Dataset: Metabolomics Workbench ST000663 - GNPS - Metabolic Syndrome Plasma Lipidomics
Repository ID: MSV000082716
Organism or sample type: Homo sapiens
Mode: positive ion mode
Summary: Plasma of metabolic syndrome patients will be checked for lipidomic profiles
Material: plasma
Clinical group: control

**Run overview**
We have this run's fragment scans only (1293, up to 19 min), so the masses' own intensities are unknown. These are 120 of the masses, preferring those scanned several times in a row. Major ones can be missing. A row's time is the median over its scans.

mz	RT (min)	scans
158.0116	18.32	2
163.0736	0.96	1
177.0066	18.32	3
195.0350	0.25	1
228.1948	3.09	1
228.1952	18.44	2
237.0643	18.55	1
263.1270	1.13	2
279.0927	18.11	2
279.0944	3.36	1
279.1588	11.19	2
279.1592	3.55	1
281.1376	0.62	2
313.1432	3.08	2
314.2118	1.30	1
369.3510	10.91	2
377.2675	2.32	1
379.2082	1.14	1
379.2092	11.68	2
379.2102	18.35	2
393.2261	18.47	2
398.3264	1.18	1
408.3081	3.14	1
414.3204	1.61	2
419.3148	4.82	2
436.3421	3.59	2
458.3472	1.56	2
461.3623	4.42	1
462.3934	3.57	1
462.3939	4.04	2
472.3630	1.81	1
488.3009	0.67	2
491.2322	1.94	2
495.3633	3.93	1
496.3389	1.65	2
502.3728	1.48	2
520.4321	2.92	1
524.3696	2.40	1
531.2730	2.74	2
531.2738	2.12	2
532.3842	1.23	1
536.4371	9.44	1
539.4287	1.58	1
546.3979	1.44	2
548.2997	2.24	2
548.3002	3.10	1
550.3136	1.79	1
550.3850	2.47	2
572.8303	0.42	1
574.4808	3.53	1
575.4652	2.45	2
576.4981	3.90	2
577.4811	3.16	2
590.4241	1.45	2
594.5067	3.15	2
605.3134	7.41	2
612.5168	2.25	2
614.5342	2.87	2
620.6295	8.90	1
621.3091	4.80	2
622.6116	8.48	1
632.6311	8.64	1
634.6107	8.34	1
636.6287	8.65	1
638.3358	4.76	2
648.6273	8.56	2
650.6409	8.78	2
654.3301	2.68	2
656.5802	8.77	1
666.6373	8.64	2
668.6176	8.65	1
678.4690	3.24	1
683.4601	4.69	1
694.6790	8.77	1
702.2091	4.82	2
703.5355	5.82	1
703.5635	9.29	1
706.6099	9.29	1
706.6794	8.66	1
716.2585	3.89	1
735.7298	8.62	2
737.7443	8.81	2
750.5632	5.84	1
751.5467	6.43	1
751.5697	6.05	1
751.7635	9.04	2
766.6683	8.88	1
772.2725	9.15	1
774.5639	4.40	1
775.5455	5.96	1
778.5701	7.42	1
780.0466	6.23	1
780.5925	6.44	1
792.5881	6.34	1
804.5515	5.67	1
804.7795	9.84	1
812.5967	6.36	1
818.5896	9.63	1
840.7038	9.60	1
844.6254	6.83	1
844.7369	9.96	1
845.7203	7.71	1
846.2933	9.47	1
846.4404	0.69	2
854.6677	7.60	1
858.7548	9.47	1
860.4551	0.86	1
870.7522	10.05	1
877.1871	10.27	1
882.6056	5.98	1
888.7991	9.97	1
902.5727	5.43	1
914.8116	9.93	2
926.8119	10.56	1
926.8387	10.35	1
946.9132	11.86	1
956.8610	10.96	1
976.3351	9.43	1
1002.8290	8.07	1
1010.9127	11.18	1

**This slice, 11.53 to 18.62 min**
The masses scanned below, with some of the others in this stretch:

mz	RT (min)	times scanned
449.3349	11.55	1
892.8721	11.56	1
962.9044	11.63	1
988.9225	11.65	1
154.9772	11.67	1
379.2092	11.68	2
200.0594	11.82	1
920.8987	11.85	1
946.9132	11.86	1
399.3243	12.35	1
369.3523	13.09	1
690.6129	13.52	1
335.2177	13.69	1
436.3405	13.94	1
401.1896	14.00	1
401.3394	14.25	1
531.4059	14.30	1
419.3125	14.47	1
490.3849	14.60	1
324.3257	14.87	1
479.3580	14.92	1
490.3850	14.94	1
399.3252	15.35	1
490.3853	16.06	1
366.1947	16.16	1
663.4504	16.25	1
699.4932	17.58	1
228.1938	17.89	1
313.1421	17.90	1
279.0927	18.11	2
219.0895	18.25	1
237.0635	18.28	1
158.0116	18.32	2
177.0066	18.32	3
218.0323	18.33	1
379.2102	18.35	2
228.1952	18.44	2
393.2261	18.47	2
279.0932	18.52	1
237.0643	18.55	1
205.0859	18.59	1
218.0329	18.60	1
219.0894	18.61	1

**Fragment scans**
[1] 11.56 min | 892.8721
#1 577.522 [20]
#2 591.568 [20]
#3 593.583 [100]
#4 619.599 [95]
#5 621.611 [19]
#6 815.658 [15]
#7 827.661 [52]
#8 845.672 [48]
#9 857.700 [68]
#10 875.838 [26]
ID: Ion formula probably C57H114NO5+.
Assigned peaks:
- 591.568 C39H75O3+
- 593.583 C39H77O3+
- 619.599 C41H79O3+
- 875.838 C57H111O5+

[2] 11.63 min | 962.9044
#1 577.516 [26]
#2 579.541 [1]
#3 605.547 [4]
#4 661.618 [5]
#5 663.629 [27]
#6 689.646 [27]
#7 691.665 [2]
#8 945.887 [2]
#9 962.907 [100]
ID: Level 3: TG 58:1 | C61H116O6 | [M+NH4]+. Only the total of carbons and double bonds is known.
Assigned peaks:
- 577.516 C37H69O4+
- 605.547 C39H73O4+
- 663.629 C43H83O4+
- 689.646 C45H85O4+
- 945.887 C61H117O6+
- 962.907 C61H120NO6+ (precursor)

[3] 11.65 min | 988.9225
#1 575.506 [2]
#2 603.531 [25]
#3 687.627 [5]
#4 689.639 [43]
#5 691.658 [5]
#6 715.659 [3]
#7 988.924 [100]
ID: Level 3: TG 60:2 | C63H118O6 | [M+NH4]+. Only the total of carbons and double bonds is known.
Assigned peaks:
- 575.506 C37H67O4+
- 603.531 C39H71O4+
- 687.627 C45H83O4+
- 691.658 C45H87O4+
- 715.659 C47H87O4+
- 988.924 C63H122NO6+ (precursor)

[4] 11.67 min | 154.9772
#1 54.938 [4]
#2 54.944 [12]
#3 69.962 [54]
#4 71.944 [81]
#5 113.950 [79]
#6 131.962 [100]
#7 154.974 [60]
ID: Likely inorganic or metal-containing ion. Confidence 0.80.

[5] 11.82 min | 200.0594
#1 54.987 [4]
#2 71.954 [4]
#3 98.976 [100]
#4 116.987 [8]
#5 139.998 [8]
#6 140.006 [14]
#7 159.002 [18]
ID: Likely calcium adduct ion: CaC7H14NO3+. Confidence 0.58.

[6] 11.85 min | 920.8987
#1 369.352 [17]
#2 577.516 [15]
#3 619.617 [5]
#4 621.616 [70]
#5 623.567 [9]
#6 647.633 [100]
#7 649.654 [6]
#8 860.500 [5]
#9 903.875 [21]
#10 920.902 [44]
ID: Ion formula probably C59H118NO5+.
Assigned peaks:
- 369.352 C27H45+
- 621.616 C41H81O3+
- 647.633 C43H83O3+
- 903.875 C59H115O5+
- 920.902 C59H118NO5+ (precursor)

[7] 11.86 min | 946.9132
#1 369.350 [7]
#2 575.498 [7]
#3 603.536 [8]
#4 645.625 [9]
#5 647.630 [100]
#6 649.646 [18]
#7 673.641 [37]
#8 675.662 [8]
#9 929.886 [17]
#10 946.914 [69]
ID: Composition C61H120NO5+; not identified further. Confidence 0.98. Class: Glycerolipids.
Assigned peaks:
- 369.350 C27H45+
- 647.630 C43H83O3+
- 649.646 C43H85O3+
- 673.641 C44H83NO3+•
- 675.662 C45H87O3+
- 929.886 C61H117O5+
- 946.914 C61H120NO5+ (precursor)

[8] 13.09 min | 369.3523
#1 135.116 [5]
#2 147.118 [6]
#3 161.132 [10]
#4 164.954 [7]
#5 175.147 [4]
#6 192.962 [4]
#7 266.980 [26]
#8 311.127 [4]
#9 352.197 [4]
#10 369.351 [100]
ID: Ion formula probably C27H45+. Possibly formed in the source.

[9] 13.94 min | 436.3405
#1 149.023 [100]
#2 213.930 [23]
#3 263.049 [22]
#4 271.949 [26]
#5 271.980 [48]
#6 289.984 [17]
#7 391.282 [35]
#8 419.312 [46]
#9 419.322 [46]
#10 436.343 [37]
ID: Composition C26H46NO4+; not identified further. This scan alone may not settle the call.

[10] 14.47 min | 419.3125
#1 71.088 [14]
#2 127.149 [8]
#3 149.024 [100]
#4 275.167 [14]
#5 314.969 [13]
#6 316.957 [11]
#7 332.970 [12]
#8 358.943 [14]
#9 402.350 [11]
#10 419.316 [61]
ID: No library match. Formula: undetermined. Fragments with one fitting formula: 127.149 C9H19+.

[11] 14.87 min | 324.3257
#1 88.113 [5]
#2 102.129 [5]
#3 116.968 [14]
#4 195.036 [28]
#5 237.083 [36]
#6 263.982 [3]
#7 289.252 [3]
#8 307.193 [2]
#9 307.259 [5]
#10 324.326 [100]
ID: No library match. Formula: undetermined. Fragments with one fitting formula: 102.129 C6H16N+, 88.113 C5H14N+.

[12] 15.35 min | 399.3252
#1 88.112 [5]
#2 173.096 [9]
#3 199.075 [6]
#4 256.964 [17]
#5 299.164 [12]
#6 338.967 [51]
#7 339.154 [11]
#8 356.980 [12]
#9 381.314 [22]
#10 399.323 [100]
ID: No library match. Formula: undetermined. Neutral losses: H2O to 381.314. Fragments with one fitting formula: 88.112 C5H14N+.

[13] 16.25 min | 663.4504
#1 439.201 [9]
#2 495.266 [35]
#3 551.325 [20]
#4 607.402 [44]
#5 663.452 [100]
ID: [M+H]+ of C42H63O4P; best candidate, uncertain: Tris(2,4-di-tert-butylphenyl)phosphate, CC(C)(C)c1ccc(OP(=O)(Oc2ccc(C(C)(C)C)cc2C(C)(C)C)Oc2ccc(C(C)(C)C)cc2C(C)(C)C)c(C(C)(C)C)c1. Confidence 0.55. Class: Organic phosphoric acids and derivatives.
Possible structures for C42H63O4P [M+H]+ (probability):
- Tris(2,4-di-tert-butylphenyl)phosphate, CC(C)(C)c1ccc(OP(=O)(Oc2ccc(C(C)(C)C)cc2C(C)(C)C)Oc2ccc(C(C)(C)C)cc2C(C)(C)C)c(C(C)(C)C)c1: 0.55
- bis(2,3-ditert-butylphenyl) (4-octylphenyl) phosphate, CCCCCCCCc1ccc(OP(=O)(Oc2cccc(C(C)(C)C)c2C(C)(C)C)Oc2cccc(C(C)(C)C)c2C(C)(C)C)cc1: 0.05
- tris(2,3-ditert-butylphenyl) phosphate, CC(C)(C)c1cccc(OP(=O)(Oc2cccc(C(C)(C)C)c2C(C)(C)C)Oc2cccc(C(C)(C)C)c2C(C)(C)C)c1C(C)(C)C: 0.04
- other: 0.36
Assigned peaks:
- 439.201 C26H32O4P+
- 495.266 C30H40O4P+
- 551.325 C34H48O4P+
- 663.452 C42H64O4P+ (precursor)

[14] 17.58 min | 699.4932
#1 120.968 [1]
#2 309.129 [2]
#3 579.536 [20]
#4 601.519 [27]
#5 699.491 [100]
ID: Ion formula probably C37H73NaO8P+. Confidence 0.74. Class: Glycerophospholipids. This scan alone may not settle the call.
Assigned peaks:
- 120.968 C2H2O4P+
- 579.536 C35H72NaO4+
- 601.519 C37H70NaO4+
- 699.491 C37H73NaO8P+ (precursor)

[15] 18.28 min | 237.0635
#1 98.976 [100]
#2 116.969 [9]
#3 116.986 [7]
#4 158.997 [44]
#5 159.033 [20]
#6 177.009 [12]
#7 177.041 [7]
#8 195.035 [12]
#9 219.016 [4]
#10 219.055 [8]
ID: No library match. Tentative formulas, best first: C6H13N4O4S+ 0.43.

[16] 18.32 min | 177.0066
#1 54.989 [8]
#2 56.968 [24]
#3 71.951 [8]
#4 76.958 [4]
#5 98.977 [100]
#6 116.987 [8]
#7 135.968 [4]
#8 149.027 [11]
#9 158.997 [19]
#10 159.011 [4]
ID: Likely metal adduct ion. Confidence 0.59.

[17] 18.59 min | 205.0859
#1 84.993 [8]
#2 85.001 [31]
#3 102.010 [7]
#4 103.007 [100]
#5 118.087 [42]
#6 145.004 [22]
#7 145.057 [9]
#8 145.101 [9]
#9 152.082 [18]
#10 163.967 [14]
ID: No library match. Formula: undetermined. Fragments with one fitting formula: 145.101 C11H13+.

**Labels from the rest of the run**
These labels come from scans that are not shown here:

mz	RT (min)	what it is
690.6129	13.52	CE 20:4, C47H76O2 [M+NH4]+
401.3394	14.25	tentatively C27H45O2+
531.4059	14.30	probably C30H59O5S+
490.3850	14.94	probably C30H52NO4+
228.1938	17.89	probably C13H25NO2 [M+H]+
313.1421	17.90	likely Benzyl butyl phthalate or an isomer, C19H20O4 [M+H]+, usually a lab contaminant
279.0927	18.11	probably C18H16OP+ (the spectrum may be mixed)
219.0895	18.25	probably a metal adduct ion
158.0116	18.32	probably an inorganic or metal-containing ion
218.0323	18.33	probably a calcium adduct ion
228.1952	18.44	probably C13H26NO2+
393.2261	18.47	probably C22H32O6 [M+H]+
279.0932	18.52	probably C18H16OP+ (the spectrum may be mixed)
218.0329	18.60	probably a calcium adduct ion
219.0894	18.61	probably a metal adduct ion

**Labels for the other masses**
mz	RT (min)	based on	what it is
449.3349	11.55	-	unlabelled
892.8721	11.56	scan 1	tentatively C57H114NO5+
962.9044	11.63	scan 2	TG 58:1, C61H116O6 [M+NH4]+
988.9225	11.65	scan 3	TG 60:2, C63H118O6 [M+NH4]+
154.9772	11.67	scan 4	probably an inorganic or metal-containing ion
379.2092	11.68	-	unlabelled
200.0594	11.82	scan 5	probably a calcium adduct ion
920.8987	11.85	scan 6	tentatively C59H118NO5+
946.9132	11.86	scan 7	C61H120NO5+
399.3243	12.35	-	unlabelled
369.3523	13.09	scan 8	tentatively C27H45+
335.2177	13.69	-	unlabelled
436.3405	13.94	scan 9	probably C26H46NO4+
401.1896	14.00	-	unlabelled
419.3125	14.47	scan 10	unlabelled
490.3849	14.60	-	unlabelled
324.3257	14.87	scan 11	unlabelled
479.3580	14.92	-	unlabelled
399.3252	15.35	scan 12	unlabelled
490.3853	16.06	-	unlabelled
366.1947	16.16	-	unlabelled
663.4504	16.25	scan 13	tentatively Tris(2,4-di-tert-butylphenyl)phosphate, C42H63O4P [M+H]+, usually a lab contaminant
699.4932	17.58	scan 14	tentatively C37H73NaO8P+
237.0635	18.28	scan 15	unlabelled
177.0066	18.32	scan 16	probably a metal adduct ion
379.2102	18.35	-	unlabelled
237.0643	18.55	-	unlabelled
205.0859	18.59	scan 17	unlabelled